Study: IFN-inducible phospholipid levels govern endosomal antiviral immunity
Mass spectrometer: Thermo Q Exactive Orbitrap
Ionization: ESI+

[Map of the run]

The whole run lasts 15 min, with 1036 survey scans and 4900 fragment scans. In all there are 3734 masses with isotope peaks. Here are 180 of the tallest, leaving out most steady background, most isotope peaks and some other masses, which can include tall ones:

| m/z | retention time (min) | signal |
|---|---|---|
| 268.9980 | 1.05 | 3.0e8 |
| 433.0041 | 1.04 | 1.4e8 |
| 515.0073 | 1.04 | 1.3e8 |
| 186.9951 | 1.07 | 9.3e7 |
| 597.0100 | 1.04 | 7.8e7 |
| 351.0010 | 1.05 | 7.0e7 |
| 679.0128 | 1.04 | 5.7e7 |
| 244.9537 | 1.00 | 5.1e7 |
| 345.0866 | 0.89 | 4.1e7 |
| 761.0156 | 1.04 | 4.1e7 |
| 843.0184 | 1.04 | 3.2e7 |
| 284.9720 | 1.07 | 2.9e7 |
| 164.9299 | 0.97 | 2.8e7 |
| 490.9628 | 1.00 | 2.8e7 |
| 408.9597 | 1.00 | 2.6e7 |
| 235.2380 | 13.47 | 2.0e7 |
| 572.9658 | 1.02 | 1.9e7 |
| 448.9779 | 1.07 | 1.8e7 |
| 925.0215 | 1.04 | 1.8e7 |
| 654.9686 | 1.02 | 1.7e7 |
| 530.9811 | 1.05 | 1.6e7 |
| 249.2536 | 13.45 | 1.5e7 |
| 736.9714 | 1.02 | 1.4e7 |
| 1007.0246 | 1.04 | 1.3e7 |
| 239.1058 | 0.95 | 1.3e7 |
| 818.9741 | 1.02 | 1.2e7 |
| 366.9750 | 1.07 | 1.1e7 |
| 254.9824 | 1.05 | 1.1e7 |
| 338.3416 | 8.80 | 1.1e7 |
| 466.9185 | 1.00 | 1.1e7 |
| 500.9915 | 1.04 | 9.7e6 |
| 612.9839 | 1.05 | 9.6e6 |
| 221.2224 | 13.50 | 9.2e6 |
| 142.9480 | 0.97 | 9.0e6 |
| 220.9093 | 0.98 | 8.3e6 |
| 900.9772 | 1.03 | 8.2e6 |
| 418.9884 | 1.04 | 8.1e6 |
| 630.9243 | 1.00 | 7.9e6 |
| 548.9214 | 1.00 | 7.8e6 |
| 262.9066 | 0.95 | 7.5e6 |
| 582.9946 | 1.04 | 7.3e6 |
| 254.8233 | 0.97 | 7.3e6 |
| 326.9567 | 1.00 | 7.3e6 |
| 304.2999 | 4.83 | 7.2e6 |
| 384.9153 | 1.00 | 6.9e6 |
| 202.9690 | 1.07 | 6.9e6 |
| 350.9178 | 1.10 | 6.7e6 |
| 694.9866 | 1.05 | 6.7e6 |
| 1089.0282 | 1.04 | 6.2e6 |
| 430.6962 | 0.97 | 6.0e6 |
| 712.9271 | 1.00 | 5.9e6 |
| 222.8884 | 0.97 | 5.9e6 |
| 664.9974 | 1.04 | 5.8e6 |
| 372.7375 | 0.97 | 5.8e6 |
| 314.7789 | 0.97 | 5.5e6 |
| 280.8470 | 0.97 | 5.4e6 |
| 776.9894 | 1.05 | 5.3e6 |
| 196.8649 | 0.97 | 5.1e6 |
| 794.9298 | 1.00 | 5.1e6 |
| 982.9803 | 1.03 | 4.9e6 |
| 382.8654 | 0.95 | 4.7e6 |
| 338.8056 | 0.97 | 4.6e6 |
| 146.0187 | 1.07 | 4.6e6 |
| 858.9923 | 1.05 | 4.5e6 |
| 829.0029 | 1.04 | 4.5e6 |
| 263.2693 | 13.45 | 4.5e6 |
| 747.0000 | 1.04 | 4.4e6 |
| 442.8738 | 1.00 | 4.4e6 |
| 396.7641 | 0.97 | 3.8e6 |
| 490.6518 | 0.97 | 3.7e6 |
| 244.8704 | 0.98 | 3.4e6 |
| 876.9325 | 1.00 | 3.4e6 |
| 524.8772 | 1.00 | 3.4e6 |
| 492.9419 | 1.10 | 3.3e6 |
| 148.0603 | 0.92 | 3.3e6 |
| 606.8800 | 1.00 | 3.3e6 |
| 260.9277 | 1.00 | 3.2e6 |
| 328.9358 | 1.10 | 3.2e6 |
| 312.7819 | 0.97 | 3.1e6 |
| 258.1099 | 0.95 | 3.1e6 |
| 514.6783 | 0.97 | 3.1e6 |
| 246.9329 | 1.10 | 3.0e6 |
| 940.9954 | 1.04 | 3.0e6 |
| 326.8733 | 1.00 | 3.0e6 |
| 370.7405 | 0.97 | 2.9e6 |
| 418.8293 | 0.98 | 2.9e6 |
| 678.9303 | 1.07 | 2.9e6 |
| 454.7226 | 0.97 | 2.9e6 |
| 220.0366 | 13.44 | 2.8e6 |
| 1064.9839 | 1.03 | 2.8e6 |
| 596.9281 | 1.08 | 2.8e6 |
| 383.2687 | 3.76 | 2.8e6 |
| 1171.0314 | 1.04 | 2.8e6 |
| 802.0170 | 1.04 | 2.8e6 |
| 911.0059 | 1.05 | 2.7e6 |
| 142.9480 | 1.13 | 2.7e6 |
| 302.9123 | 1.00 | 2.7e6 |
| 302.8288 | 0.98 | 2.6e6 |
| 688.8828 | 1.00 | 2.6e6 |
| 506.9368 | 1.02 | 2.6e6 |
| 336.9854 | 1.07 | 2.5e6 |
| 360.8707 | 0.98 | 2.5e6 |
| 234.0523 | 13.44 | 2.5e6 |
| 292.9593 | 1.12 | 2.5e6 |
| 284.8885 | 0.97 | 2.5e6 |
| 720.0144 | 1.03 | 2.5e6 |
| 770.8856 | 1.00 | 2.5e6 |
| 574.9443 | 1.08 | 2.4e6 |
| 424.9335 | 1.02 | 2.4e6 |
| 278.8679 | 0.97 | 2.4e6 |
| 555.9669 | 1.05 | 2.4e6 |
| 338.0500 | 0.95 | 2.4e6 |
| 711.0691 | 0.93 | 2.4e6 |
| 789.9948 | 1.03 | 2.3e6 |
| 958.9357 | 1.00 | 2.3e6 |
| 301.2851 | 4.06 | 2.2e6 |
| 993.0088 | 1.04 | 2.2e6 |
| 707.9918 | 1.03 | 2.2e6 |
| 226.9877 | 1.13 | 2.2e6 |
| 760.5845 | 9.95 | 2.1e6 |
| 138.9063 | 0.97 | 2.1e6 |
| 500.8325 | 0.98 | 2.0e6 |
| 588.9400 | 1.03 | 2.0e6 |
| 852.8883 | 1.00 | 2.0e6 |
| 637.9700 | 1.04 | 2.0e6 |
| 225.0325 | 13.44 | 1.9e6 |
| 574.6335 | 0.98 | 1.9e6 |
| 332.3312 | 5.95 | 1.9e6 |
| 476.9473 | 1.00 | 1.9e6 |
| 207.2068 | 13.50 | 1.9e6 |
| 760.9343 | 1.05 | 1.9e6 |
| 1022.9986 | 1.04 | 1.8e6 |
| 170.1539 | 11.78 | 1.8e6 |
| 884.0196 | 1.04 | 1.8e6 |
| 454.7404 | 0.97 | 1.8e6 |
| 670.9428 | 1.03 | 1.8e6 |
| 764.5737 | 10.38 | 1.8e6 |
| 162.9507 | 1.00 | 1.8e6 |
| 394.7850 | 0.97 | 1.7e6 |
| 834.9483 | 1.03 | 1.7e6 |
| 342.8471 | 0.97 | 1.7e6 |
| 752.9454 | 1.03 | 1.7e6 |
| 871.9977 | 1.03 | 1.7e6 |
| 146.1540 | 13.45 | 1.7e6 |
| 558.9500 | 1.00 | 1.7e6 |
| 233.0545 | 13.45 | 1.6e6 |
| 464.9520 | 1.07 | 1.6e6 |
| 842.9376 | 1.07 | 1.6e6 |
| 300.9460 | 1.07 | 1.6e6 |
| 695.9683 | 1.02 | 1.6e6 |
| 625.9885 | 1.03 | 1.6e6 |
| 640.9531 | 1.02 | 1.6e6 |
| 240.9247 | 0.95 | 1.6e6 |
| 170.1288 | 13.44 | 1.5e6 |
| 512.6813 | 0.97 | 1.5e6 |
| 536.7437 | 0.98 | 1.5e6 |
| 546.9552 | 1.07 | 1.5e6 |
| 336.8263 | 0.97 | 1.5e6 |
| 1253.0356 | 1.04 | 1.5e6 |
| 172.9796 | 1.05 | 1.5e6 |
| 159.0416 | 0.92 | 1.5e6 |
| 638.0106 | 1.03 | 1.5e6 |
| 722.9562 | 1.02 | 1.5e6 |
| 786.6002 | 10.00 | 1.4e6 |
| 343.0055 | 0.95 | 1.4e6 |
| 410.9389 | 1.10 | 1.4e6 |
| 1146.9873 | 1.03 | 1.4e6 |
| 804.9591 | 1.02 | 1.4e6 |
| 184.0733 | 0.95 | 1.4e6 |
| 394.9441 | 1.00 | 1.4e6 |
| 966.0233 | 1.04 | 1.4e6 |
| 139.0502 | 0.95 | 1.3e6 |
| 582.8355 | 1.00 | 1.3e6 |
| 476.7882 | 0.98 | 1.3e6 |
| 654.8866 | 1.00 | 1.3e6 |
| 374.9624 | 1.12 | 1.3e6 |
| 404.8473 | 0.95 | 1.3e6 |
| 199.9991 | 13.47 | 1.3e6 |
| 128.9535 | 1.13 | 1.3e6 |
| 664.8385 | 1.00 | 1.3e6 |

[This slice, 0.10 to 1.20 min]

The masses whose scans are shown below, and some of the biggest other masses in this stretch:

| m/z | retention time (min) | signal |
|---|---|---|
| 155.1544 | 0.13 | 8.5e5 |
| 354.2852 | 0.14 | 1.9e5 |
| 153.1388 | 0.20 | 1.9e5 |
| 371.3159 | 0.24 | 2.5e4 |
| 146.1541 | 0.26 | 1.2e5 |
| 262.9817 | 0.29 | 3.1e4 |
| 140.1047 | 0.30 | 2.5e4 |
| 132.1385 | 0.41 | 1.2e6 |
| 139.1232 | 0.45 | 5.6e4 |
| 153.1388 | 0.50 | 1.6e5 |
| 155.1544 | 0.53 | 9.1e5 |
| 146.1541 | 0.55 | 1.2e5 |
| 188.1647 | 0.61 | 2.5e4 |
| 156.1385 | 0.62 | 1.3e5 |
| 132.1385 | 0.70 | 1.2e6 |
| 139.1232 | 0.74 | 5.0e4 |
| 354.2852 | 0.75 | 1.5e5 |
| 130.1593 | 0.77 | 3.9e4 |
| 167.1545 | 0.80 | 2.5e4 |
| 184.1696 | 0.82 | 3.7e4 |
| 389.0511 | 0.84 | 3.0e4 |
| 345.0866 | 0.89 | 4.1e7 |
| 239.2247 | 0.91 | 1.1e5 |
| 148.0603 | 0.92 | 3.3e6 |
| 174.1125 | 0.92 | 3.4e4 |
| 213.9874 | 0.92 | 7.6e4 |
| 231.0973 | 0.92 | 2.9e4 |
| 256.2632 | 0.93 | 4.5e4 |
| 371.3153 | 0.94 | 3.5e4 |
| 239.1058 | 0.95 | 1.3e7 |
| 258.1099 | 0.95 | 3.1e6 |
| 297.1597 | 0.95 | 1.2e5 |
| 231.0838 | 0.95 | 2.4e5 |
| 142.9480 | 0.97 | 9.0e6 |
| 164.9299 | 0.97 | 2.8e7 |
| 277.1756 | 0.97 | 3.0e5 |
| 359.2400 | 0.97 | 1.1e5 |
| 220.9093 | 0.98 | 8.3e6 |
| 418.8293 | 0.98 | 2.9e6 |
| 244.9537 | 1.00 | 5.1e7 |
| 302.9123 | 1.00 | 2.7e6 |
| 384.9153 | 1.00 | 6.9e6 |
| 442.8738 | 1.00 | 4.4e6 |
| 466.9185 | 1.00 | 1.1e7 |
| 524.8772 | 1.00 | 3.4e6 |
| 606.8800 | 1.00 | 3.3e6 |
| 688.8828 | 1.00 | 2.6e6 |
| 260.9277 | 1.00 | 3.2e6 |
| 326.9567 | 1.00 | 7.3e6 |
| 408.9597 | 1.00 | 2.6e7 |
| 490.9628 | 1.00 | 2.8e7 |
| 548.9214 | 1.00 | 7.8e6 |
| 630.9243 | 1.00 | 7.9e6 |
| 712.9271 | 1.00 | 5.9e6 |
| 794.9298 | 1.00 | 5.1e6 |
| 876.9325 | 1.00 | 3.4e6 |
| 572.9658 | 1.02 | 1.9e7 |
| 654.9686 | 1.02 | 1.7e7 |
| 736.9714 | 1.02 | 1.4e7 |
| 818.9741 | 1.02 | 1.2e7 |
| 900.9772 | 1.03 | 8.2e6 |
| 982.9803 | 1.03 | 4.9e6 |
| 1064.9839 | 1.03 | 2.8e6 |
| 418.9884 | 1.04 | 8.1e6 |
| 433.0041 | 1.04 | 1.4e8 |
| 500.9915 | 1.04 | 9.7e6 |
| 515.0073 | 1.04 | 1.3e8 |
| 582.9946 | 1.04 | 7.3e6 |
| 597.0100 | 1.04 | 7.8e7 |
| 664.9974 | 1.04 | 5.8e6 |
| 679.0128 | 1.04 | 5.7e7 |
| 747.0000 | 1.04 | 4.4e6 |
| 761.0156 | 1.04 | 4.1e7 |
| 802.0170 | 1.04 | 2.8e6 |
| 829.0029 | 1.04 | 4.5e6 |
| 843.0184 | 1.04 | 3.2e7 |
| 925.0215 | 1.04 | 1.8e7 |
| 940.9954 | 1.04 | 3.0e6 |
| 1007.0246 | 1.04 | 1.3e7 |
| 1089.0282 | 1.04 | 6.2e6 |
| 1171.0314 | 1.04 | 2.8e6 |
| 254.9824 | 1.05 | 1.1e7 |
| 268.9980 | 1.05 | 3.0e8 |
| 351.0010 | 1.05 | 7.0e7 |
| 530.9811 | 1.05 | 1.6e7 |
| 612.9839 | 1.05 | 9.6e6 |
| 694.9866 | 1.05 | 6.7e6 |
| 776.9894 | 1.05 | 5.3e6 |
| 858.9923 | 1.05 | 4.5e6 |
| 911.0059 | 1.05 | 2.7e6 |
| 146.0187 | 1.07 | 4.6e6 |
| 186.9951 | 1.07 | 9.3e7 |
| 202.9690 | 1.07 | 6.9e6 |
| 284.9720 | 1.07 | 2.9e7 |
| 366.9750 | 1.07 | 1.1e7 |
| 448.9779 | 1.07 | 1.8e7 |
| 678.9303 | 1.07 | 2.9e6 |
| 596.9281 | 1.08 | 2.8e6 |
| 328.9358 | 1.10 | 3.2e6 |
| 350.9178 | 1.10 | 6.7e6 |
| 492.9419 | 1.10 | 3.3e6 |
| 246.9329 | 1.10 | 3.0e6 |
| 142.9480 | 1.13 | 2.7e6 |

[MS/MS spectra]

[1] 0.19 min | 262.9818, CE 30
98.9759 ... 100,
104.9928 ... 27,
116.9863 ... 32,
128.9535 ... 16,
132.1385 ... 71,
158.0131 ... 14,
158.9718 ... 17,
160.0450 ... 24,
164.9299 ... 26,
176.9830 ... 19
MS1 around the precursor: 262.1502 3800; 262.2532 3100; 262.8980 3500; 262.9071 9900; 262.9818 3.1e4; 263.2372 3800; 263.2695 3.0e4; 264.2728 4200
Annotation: No confident formula. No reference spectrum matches. The spectrum may be mixed.

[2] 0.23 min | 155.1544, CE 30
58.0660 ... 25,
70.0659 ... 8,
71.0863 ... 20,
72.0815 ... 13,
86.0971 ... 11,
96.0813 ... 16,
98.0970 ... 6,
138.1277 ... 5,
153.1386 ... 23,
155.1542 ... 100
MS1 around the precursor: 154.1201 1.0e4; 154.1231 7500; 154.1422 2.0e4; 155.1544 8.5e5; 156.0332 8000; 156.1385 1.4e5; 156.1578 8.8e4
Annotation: Composition C9H19N2+; not identified further.
Peak formulas, by exact mass:
  58.0660 = C3H8N+ (C6H11N lost)
  70.0659 = C4H8N+ (C5H11N lost)
  71.0863 = C5H11+ (C4H8N2 lost)
  72.0815 = C4H10N+ (C5H9N lost)
  86.0971 = C5H12N+ (C4H7N lost)
  96.0813 = C6H10N+ (C3H9N lost)
  98.0970 = C6H12N+ (C3H7N lost)
  138.1277 = C9H16N+ (NH3 lost)
  155.1542 = C9H19N2+ precursor

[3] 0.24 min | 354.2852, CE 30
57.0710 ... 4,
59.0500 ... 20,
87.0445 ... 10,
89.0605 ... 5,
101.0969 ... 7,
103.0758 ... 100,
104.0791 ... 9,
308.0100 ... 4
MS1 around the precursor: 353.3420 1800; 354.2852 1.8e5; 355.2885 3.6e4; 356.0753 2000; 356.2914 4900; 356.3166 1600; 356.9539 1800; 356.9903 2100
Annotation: Likely formula C17H36O6 ([M+NH4]+, ion C17H40NO6+). Class: Organooxygen compounds.
Peak formulas, by exact mass:
  59.0500 = C3H7O+
  87.0445 = C4H7O2+
  89.0605 = C4H9O2+
  101.0969 = C6H13O+
  103.0758 = C5H11O2+
Ranked candidates for C17H36O6 [M+NH4]+:
  CCCCOCCOCCOCOCCOCCOCCCC (41%)
  other (59%)

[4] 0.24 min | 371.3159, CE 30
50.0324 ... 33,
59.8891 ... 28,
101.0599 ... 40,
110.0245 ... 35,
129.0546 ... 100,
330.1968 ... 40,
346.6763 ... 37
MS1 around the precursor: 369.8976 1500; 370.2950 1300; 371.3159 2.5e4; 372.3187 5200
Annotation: Ion formula probably C22H43O4+. Some main peaks are unassigned, so the spectrum may be mixed.

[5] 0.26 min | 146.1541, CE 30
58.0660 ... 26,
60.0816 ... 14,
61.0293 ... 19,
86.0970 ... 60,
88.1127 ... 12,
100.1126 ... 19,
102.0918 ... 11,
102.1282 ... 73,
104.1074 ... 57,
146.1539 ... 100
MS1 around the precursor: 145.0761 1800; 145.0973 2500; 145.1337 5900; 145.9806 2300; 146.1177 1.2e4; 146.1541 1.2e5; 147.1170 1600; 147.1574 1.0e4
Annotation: Composition C8H20NO+; not identified further. Class: Organonitrogen compounds.
Peak formulas, by exact mass:
  58.0660 = C3H8N+ (C5H12O lost)
  60.0816 = C3H10N+ (C5H10O lost)
  86.0970 = C5H12N+ (C3H8O lost)
  88.1127 = C5H14N+ (C3H6O lost)
  100.1126 = C6H14N+ (C2H6O lost)
  102.0918 = C5H12NO+ (C3H8 lost)
  102.1282 = C6H16N+ (C2H4O lost)
  104.1074 = C5H14NO+ (C3H6 lost)
  146.1539 = C8H20NO+ precursor

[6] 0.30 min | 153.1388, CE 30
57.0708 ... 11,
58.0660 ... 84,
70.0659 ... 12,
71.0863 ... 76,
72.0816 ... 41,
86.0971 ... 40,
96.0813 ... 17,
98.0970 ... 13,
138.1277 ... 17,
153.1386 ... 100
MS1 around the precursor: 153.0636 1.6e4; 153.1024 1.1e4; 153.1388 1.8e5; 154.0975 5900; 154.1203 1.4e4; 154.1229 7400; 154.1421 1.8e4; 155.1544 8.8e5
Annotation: Composition C9H17N2+; not identified further.
Peak formulas, by exact mass:
  57.0708 = C4H9+ (C5H8N2 lost)
  58.0660 = C3H8N+ (C6H9N lost)
  70.0659 = C4H8N+ (C5H9N lost)
  71.0863 = C5H11+ (C4H6N2 lost)
  72.0816 = C4H10N+ (C5H7N lost)
  86.0971 = C5H12N+ (C4H5N lost)
  96.0813 = C6H10N+ (C3H7N lost)
  98.0970 = C6H12N+ (C3H5N lost)
  153.1386 = C9H17N2+ precursor

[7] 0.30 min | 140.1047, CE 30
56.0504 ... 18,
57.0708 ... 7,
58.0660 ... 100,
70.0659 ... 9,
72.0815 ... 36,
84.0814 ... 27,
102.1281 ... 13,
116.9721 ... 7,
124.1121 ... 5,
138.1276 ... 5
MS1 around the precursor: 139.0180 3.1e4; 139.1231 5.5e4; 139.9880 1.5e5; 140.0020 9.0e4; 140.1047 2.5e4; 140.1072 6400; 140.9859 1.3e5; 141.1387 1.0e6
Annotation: Ion formula probably C6H15NNaO+. The spectrum may be mixed.
Peak formulas, by exact mass:
  56.0504 = C3H6N+
  57.0708 = C4H9+ (C2H6NNaO lost)
  58.0660 = C3H8N+ (C3H7NaO lost)
  70.0659 = C4H8N+
  72.0815 = C4H10N+ (C2H5NaO lost)
  84.0814 = C5H10N+
Ranked candidates for C6H15NO [M+Na]+:
  N,N-Diethylethanolamine, CCN(CC)CCO (10%)
  other (90%)

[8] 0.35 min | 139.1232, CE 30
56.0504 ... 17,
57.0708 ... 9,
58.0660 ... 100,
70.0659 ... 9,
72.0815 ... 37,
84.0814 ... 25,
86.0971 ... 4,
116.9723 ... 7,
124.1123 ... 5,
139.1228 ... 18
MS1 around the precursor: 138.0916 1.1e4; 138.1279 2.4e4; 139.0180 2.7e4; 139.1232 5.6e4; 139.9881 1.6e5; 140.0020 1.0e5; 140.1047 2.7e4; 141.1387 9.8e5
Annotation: Composition C8H15N2+; not identified further.
Peak formulas, by exact mass:
  56.0504 = C3H6N+ (C5H9N lost)
  57.0708 = C4H9+ (C4H6N2 lost)
  58.0660 = C3H8N+ (C5H7N lost)
  70.0659 = C4H8N+ (C4H7N lost)
  72.0815 = C4H10N+ (C4H5N lost)
  84.0814 = C5H10N+ (C3H5N lost)
  86.0971 = C5H12N+ (C3H3N lost)
  139.1228 = C8H15N2+ precursor

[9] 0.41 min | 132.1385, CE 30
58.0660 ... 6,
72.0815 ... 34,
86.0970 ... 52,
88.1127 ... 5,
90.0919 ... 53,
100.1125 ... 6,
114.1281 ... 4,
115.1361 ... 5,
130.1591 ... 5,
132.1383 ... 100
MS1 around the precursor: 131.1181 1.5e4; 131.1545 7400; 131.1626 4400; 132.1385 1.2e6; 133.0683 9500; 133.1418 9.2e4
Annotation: Composition C7H18NO+; not identified further. Class: Organonitrogen compounds.
Peak formulas, by exact mass:
  58.0660 = C3H8N+ (C4H10O lost)
  72.0815 = C4H10N+ (C3H8O lost)
  86.0970 = C5H12N+ (C2H6O lost)
  88.1127 = C5H14N+ (C2H4O lost)
  90.0919 = C4H12NO+ (C3H6 lost)
  100.1125 = C6H14N+ (CH4O lost)
  114.1281 = C7H16N+ (H2O lost)
  132.1383 = C7H18NO+ precursor

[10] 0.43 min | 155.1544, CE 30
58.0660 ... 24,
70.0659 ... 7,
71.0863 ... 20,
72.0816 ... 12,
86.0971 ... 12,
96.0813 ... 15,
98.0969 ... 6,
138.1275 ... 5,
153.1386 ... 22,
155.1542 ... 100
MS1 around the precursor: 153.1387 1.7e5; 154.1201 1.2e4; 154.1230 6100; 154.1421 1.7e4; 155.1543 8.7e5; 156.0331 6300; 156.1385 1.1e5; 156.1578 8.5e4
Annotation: Composition C9H19N2+; not identified further.
Peak formulas, by exact mass:
  58.0660 = C3H8N+ (C6H11N lost)
  70.0659 = C4H8N+ (C5H11N lost)
  71.0863 = C5H11+ (C4H8N2 lost)
  72.0816 = C4H10N+ (C5H9N lost)
  86.0971 = C5H12N+ (C4H7N lost)
  96.0813 = C6H10N+ (C3H9N lost)
  98.0969 = C6H12N+ (C3H7N lost)
  138.1275 = C9H16N+ (NH3 lost)
  155.1542 = C9H19N2+ precursor

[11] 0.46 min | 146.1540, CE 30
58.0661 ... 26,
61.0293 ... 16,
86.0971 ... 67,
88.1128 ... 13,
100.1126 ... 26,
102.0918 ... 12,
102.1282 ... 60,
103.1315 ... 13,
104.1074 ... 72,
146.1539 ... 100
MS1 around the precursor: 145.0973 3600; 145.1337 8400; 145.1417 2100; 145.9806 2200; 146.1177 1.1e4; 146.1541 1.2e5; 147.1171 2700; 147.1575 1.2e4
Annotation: Composition C8H20NO+; not identified further. Class: Organonitrogen compounds.
Peak formulas, by exact mass:
  58.0661 = C3H8N+ (C5H12O lost)
  86.0971 = C5H12N+ (C3H8O lost)
  88.1128 = C5H14N+ (C3H6O lost)
  100.1126 = C6H14N+ (C2H6O lost)
  102.0918 = C5H12NO+ (C3H8 lost)
  102.1282 = C6H16N+ (C2H4O lost)
  104.1074 = C5H14NO+ (C3H6 lost)
  146.1539 = C8H20NO+ precursor

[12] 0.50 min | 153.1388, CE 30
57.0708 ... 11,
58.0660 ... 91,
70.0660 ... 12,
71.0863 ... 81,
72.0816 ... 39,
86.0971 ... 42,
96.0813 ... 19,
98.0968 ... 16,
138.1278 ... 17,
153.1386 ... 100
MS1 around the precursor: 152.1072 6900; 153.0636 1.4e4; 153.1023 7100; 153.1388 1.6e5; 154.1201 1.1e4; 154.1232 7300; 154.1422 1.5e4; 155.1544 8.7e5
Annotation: Composition C9H17N2+; not identified further.
Peak formulas, by exact mass:
  57.0708 = C4H9+ (C5H8N2 lost)
  58.0660 = C3H8N+ (C6H9N lost)
  70.0660 = C4H8N+ (C5H9N lost)
  71.0863 = C5H11+ (C4H6N2 lost)
  72.0816 = C4H10N+ (C5H7N lost)
  86.0971 = C5H12N+ (C4H5N lost)
  96.0813 = C6H10N+ (C3H7N lost)
  98.0968 = C6H12N+ (C3H5N lost)
  153.1386 = C9H17N2+ precursor

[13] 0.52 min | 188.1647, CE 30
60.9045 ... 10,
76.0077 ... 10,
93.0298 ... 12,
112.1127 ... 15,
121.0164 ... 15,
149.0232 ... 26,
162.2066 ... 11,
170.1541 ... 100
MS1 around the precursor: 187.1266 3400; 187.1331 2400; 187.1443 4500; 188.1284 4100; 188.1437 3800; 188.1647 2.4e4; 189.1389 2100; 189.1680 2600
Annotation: Composition C10H22NO2+; not identified further.
Peak formulas, by exact mass:
  112.1127 = C7H14N+ (C3H8O2 lost)
  170.1541 = C10H20NO+ (H2O lost)

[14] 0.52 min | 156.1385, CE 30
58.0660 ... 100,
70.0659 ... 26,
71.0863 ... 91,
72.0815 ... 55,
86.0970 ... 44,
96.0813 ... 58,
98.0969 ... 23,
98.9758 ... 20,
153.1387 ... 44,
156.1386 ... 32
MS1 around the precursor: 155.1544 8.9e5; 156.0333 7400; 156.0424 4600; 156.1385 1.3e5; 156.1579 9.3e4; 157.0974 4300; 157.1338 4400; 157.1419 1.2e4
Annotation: Likely formula C9H17NO ([M+H]+, ion C9H18NO+).
Peak formulas, by exact mass:
  58.0660 = C3H8N+ (C6H10O lost)
  70.0659 = C4H8N+ (C5H10O lost)
  71.0863 = C5H11+ (C4H7NO lost)
  72.0815 = C4H10N+ (C5H8O lost)
  86.0970 = C5H12N+ (C4H6O lost)
  96.0813 = C6H10N+ (C3H8O lost)
  98.0969 = C6H12N+ (C3H6O lost)
  156.1386 = C9H18NO+ precursor

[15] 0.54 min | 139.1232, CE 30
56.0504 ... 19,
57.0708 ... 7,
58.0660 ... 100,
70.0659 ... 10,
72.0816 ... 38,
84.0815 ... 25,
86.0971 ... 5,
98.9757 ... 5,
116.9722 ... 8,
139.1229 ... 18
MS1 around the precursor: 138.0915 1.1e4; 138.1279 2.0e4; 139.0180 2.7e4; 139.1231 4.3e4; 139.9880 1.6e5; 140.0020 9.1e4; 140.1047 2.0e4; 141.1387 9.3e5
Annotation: Composition C8H15N2+; not identified further.
Peak formulas, by exact mass:
  56.0504 = C3H6N+ (C5H9N lost)
  57.0708 = C4H9+ (C4H6N2 lost)
  58.0660 = C3H8N+ (C5H7N lost)
  70.0659 = C4H8N+ (C4H7N lost)
  72.0816 = C4H10N+ (C4H5N lost)
  84.0815 = C5H10N+ (C3H5N lost)
  86.0971 = C5H12N+ (C3H3N lost)
  139.1229 = C8H15N2+ precursor

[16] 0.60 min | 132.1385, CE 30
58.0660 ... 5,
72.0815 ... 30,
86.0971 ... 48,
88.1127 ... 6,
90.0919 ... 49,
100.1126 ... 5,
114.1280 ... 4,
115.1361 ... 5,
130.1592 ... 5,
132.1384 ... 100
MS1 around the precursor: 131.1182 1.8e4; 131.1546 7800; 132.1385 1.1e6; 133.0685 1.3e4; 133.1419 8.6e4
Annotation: Likely formula C7H17NO ([M+H]+, ion C7H18NO+). Class: Organonitrogen compounds.
Peak formulas, by exact mass:
  58.0660 = C3H8N+ (C4H10O lost)
  72.0815 = C4H10N+ (C3H8O lost)
  86.0971 = C5H12N+ (C2H6O lost)
  88.1127 = C5H14N+ (C2H4O lost)
  90.0919 = C4H12NO+ (C3H6 lost)
  100.1126 = C6H14N+ (CH4O lost)
  114.1280 = C7H16N+ (H2O lost)
  132.1384 = C7H18NO+ precursor
Ranked candidates for C7H17NO [M+H]+:
  N-methyl-N-propylpropan-1-amine oxide, CCC[N+](C)([O-])CCC (in silico) (13%)
  other (87%)

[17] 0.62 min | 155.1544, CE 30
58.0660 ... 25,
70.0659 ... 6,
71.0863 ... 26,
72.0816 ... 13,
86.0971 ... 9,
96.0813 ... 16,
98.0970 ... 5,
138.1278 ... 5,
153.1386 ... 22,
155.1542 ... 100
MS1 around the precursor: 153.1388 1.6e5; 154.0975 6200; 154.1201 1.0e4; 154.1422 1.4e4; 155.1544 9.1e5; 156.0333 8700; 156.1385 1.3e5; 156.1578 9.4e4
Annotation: Composition C9H19N2+; not identified further.
Peak formulas, by exact mass:
  58.0660 = C3H8N+ (C6H11N lost)
  70.0659 = C4H8N+ (C5H11N lost)
  71.0863 = C5H11+ (C4H8N2 lost)
  72.0816 = C4H10N+ (C5H9N lost)
  86.0971 = C5H12N+ (C4H7N lost)
  96.0813 = C6H10N+ (C3H9N lost)
  98.0970 = C6H12N+ (C3H7N lost)
  138.1278 = C9H16N+ (NH3 lost)
  155.1542 = C9H19N2+ precursor

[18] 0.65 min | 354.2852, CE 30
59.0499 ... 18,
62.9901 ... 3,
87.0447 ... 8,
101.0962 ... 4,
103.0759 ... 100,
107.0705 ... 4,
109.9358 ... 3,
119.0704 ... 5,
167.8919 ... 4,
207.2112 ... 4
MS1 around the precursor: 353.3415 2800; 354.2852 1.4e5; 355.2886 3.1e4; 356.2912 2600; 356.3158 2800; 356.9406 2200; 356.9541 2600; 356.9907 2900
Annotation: Likely formula C17H36O6 ([M+NH4]+, ion C17H40NO6+). Class: Organooxygen compounds.
Peak formulas, by exact mass:
  59.0499 = C3H7O+
  87.0447 = C4H7O2+
  101.0962 = C6H13O+
  103.0759 = C5H11O2+
  119.0704 = C5H11O3+
Ranked candidates for C17H36O6 [M+NH4]+:
  CCCCOCCOCCOCOCCOCCOCCCC (40%)
  other (60%)

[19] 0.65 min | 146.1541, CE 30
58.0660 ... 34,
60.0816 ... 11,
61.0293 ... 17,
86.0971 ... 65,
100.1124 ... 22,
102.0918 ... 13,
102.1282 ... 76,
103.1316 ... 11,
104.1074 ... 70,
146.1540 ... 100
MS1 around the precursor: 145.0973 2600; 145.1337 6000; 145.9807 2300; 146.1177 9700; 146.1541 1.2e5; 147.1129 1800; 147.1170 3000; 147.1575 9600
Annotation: Composition C8H20NO+; not identified further. Class: Organonitrogen compounds.
Peak formulas, by exact mass:
  58.0660 = C3H8N+ (C5H12O lost)
  60.0816 = C3H10N+ (C5H10O lost)
  86.0971 = C5H12N+ (C3H8O lost)
  100.1124 = C6H14N+ (C2H6O lost)
  102.0918 = C5H12NO+ (C3H8 lost)
  102.1282 = C6H16N+ (C2H4O lost)
  104.1074 = C5H14NO+ (C3H6 lost)
  146.1540 = C8H20NO+ precursor

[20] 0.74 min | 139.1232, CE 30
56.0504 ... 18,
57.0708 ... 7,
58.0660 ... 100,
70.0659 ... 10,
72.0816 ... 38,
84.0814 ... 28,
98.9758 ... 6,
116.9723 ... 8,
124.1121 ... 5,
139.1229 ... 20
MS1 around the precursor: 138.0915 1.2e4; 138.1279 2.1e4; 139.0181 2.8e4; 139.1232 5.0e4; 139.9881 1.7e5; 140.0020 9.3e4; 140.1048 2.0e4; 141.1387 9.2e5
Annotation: Composition C8H15N2+; not identified further.
Peak formulas, by exact mass:
  56.0504 = C3H6N+ (C5H9N lost)
  57.0708 = C4H9+ (C4H6N2 lost)
  58.0660 = C3H8N+ (C5H7N lost)
  70.0659 = C4H8N+ (C4H7N lost)
  72.0816 = C4H10N+ (C4H5N lost)
  84.0814 = C5H10N+ (C3H5N lost)
  139.1229 = C8H15N2+ precursor

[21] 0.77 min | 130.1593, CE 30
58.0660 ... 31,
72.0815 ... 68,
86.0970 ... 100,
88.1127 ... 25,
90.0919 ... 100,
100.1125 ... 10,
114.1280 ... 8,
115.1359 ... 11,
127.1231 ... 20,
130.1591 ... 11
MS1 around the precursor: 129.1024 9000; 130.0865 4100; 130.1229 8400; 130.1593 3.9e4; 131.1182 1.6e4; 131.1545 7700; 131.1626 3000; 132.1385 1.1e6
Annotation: Composition C8H20N+; not identified further. Class: Organonitrogen compounds.
Peak formulas, by exact mass:
  58.0660 = C3H8N+ (C5H12 lost)
  72.0815 = C4H10N+ (C4H10 lost)
  86.0970 = C5H12N+ (C3H8 lost)
  88.1127 = C5H14N+ (C3H6 lost)
  100.1125 = C6H14N+ (C2H6 lost)
  114.1280 = C7H16N+ (CH4 lost)
  130.1591 = C8H20N+ precursor
Ranked candidates for C8H20N [M]+:
  diethyl-methyl-propylazanium, CCC[N+](C)(CC)CC (6%)
  Tetraethylammonium, CC[N+](CC)(CC)CC (4%)
  other (90%)

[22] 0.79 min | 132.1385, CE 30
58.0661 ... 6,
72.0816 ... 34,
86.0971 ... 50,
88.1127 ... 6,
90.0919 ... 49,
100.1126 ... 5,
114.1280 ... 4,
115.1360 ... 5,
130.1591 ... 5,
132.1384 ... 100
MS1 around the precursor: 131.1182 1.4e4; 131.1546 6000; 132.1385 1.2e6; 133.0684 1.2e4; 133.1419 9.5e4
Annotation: Composition C7H18NO+; not identified further. Class: Organonitrogen compounds.
Peak formulas, by exact mass:
  58.0661 = C3H8N+ (C4H10O lost)
  72.0816 = C4H10N+ (C3H8O lost)
  86.0971 = C5H12N+ (C2H6O lost)
  88.1127 = C5H14N+ (C2H4O lost)
  90.0919 = C4H12NO+ (C3H6 lost)
  100.1126 = C6H14N+ (CH4O lost)
  114.1280 = C7H16N+ (H2O lost)
  132.1384 = C7H18NO+ precursor

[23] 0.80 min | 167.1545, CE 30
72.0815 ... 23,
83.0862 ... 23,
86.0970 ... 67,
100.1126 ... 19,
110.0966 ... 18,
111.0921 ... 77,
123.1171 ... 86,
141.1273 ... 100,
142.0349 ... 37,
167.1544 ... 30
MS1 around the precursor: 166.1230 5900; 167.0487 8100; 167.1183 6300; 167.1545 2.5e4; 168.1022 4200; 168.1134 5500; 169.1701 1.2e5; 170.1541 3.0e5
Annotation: Ion formula probably C10H19N2+. The call may need more than this one scan.
Peak formulas, by exact mass:
  72.0815 = C4H10N+ (C6H9N lost)
  83.0862 = C6H11+ (C4H8N2 lost)
  86.0970 = C5H12N+ (C5H7N lost)
  100.1126 = C6H14N+ (C4H5N lost)
  110.0966 = C7H12N+ (C3H7N lost)
  111.0921 = C6H11N2+ (C4H8 lost)
  123.1171 = C9H15+ (CH4N2 lost)
  167.1544 = C10H19N2+ precursor

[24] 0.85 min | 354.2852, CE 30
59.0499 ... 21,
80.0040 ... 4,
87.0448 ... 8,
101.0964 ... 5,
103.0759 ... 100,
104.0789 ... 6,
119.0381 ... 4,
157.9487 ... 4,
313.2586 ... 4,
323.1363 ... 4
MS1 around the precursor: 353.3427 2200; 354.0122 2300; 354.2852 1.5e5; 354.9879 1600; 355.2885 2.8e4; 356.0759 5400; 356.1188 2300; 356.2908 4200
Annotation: Likely formula C17H36O6 ([M+NH4]+, ion C17H40NO6+). Class: Organooxygen compounds.
Peak formulas, by exact mass:
  59.0499 = C3H7O+
  87.0448 = C4H7O2+
  101.0964 = C6H13O+
  103.0759 = C5H11O2+
Ranked candidates for C17H36O6 [M+NH4]+:
  CCCCOCCOCCOCOCCOCCOCCCC (40%)
  other (60%)

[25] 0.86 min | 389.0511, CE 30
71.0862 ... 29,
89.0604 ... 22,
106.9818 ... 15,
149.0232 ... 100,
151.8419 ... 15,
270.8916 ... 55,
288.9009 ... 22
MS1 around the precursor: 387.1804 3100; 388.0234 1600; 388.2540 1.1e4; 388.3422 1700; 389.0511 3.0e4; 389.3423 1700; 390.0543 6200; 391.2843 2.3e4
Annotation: Fragments with one fitting formula: 89.0604 C4H9O2+, 71.0862 C5H11+. No confident formula. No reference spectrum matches.

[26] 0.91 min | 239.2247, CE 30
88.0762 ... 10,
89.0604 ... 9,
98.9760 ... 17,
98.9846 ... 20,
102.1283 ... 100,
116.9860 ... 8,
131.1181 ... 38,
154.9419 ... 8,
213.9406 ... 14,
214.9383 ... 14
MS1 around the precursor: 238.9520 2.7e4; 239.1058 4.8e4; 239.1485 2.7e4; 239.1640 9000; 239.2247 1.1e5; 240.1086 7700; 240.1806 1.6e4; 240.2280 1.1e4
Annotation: Fragments with one fitting formula: 102.1283 C6H16N+. No confident formula. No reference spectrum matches. The spectrum may be mixed.

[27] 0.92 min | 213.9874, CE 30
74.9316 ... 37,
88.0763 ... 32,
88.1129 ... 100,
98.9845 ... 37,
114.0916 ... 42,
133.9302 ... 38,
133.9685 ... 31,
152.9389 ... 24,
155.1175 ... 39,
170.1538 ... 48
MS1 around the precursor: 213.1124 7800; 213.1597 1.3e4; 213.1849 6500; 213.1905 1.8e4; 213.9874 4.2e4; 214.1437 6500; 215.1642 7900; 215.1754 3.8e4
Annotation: No confident formula. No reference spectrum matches. The spectrum may be mixed.

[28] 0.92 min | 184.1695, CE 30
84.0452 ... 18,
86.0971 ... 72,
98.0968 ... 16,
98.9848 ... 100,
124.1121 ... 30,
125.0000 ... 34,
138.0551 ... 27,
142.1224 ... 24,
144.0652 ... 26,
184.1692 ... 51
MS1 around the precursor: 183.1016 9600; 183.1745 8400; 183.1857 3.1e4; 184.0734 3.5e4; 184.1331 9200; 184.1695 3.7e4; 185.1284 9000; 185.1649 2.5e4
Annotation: Ion formula probably C11H22NO+. The spectrum may be mixed.

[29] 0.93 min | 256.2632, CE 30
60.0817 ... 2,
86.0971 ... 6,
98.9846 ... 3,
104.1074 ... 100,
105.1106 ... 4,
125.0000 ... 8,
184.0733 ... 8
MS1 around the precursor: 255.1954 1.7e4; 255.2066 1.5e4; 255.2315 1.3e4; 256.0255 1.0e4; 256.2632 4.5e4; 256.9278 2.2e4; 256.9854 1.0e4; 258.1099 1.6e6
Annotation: Ion formula probably C16H34NO+. The spectrum may be mixed.
Peak formulas, by exact mass:
  86.0971 = C5H12N+ (C11H22O lost)
  104.1074 = C5H14NO+ (C11H20 lost)

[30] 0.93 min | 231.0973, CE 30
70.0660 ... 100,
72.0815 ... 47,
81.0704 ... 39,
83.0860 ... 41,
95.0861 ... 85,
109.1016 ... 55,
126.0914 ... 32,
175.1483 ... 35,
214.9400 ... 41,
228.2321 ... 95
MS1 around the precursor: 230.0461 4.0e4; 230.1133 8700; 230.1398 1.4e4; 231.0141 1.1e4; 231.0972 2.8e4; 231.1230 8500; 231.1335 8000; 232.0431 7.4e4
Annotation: Ion formula probably C9H15N2O5+. The call may need more than this one scan. The spectrum may be mixed.
Peak formulas, by exact mass:
  70.0660 = C4H8N+ (C5H7NO5 lost)
  72.0815 = C4H10N+ (C5H5NO5 lost)
  81.0704 = C6H9+ (C3H6N2O5 lost)
  83.0860 = C6H11+ (C3H4N2O5 lost)
  95.0861 = C7H11+ (C2H4N2O5 lost)
  109.1016 = C8H13+ (CH2N2O5 lost)
  126.0914 = C7H12NO+ (C2H3NO4 lost)
Ranked candidates for C9H14N2O5 [M+H]+:
  H-Pro-Asp-OH, O=C(O)CC(NC(=O)C1CCCN1)C(=O)O (16%)
  Aspartyl-proline, NC(CC(=O)O)C(=O)N1CCCC1C(=O)O (5%)
  other (79%)

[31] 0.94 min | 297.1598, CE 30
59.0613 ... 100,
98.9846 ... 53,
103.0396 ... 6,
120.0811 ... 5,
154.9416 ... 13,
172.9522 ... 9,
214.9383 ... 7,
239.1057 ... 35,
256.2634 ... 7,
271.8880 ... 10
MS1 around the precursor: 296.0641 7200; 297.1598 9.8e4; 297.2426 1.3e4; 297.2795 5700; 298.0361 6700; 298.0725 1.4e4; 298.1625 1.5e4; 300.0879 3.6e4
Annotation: Fragments with one fitting formula: 120.0811 C8H10N+, 103.0396 C4H7O3+. No confident formula. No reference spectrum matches.

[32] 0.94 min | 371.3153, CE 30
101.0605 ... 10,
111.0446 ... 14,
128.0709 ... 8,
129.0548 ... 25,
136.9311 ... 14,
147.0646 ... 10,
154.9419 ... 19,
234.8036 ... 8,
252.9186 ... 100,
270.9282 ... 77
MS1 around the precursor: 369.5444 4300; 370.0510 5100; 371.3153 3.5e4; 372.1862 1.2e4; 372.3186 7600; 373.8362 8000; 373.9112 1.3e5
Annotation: Composition C22H43O4+; not identified further. This scan alone may not settle the call. Some main peaks are unassigned, so the spectrum may be mixed.

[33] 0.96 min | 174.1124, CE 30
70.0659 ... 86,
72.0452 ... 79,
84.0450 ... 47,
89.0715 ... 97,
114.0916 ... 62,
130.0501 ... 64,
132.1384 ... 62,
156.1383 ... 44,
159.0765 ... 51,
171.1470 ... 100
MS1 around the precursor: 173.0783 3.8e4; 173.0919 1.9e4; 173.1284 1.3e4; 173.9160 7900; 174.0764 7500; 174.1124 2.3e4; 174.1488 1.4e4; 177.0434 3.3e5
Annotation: Likely formula C8H15NO3 ([M+H]+, ion C8H16NO3+). The spectrum may be mixed.

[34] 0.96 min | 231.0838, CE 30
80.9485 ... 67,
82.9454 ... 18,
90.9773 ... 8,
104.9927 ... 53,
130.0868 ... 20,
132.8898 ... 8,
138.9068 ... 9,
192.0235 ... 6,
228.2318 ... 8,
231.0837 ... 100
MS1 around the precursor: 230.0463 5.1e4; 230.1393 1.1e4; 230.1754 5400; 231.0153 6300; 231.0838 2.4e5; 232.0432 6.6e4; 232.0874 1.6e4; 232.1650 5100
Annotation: No confident formula. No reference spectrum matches.

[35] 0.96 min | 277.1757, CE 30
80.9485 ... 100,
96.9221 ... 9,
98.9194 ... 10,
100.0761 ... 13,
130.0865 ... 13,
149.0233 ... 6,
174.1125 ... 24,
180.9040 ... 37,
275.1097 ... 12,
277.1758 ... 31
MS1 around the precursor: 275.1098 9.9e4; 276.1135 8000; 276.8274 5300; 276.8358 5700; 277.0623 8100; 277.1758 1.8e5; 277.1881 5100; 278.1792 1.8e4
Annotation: Ion formula probably C12H25N2O5+. The call may need more than this one scan. Some main peaks are unassigned, so the spectrum may be mixed.

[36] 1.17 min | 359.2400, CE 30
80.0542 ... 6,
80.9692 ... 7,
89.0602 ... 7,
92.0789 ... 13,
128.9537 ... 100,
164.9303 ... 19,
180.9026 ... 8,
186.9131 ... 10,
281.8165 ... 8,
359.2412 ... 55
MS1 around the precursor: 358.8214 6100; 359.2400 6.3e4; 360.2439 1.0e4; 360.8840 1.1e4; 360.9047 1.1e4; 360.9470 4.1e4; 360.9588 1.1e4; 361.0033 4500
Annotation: Composition C17H36NaO6+; not identified further. This ion alone may not settle the call. Some main peaks are unassigned, so the spectrum may be mixed.

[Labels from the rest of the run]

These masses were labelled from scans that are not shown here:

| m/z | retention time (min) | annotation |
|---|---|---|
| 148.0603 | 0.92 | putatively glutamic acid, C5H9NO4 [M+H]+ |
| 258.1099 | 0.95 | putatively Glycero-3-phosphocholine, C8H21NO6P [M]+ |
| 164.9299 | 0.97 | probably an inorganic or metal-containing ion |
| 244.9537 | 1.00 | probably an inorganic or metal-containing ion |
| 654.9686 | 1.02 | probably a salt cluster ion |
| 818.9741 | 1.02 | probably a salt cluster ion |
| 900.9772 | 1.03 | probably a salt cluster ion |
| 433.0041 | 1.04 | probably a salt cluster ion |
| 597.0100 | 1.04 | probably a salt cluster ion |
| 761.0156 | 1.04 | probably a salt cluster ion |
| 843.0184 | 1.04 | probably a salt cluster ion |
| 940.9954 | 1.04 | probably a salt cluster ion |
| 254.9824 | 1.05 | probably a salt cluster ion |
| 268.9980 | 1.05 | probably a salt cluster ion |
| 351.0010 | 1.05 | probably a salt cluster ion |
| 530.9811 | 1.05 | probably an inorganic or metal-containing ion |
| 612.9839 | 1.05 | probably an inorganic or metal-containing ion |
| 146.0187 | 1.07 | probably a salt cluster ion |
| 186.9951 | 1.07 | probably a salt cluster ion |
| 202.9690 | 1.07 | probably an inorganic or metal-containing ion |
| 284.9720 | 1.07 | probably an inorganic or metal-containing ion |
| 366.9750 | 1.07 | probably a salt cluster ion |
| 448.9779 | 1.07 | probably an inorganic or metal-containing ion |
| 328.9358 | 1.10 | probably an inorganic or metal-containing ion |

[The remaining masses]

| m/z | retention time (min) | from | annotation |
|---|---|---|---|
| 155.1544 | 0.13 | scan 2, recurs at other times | C9H19N2+ (perhaps background, or a peak's tail) |
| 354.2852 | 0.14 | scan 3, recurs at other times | probably C17H36O6 [M+NH4]+ (perhaps background, or a peak's tail) |
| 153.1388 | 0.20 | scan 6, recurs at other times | C9H17N2+ (perhaps background, or a peak's tail) |
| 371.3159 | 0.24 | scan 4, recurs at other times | tentatively C22H43O4+ (the spectrum may be mixed) (perhaps background, or a peak's tail) |
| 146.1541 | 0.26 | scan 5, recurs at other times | C8H20NO+ (perhaps background, or a peak's tail) |
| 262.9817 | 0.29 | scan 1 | not assigned |
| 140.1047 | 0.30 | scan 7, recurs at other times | tentatively C6H15NNaO+ (the spectrum may be mixed) (perhaps background, or a peak's tail) |
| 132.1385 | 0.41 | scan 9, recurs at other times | C7H18NO+ (perhaps background, or a peak's tail) |
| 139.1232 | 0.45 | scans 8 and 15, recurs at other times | C8H15N2+ (perhaps background, or a peak's tail) |
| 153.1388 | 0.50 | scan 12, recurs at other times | C9H17N2+ (perhaps background, or a peak's tail) |
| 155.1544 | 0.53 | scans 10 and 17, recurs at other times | C9H19N2+ (perhaps background, or a peak's tail) |
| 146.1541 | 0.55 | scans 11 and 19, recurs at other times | C8H20NO+ (perhaps background, or a peak's tail) |
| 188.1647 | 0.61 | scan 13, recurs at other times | C10H22NO2+ (perhaps background, or a peak's tail) |
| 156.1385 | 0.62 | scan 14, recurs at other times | probably C9H17NO [M+H]+ (perhaps background, or a peak's tail) |
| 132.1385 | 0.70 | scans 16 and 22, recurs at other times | probably C7H17NO [M+H]+ (perhaps background, or a peak's tail) |
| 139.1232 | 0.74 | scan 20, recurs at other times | C8H15N2+ (perhaps background, or a peak's tail) |
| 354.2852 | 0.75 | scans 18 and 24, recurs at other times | probably C17H36O6 [M+NH4]+ (perhaps background, or a peak's tail) |
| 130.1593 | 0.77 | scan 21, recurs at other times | C8H20N+ (perhaps background, or a peak's tail) |
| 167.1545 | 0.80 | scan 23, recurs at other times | tentatively C10H19N2+ (perhaps background, or a peak's tail) |
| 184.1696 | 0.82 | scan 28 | tentatively C11H22NO+ (the spectrum may be mixed) |
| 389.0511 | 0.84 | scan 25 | not assigned |
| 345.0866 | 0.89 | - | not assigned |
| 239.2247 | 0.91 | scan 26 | not assigned |
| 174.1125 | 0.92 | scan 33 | probably C8H15NO3 [M+H]+ (the spectrum may be mixed) |
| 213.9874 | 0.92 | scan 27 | not assigned |
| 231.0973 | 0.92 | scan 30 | tentatively C9H15N2O5+ (the spectrum may be mixed) |
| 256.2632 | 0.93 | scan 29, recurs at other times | tentatively C16H34NO+ (the spectrum may be mixed) (perhaps background, or a peak's tail) |
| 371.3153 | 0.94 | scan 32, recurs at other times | probably C22H43O4+ (the spectrum may be mixed) (perhaps background, or a peak's tail) |
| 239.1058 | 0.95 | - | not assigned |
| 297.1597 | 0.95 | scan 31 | not assigned |
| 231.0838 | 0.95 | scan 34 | not assigned |
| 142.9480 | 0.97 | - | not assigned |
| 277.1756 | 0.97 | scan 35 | tentatively C12H25N2O5+ (the spectrum may be mixed) |
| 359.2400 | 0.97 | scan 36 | probably C17H36NaO6+ (the spectrum may be mixed) |
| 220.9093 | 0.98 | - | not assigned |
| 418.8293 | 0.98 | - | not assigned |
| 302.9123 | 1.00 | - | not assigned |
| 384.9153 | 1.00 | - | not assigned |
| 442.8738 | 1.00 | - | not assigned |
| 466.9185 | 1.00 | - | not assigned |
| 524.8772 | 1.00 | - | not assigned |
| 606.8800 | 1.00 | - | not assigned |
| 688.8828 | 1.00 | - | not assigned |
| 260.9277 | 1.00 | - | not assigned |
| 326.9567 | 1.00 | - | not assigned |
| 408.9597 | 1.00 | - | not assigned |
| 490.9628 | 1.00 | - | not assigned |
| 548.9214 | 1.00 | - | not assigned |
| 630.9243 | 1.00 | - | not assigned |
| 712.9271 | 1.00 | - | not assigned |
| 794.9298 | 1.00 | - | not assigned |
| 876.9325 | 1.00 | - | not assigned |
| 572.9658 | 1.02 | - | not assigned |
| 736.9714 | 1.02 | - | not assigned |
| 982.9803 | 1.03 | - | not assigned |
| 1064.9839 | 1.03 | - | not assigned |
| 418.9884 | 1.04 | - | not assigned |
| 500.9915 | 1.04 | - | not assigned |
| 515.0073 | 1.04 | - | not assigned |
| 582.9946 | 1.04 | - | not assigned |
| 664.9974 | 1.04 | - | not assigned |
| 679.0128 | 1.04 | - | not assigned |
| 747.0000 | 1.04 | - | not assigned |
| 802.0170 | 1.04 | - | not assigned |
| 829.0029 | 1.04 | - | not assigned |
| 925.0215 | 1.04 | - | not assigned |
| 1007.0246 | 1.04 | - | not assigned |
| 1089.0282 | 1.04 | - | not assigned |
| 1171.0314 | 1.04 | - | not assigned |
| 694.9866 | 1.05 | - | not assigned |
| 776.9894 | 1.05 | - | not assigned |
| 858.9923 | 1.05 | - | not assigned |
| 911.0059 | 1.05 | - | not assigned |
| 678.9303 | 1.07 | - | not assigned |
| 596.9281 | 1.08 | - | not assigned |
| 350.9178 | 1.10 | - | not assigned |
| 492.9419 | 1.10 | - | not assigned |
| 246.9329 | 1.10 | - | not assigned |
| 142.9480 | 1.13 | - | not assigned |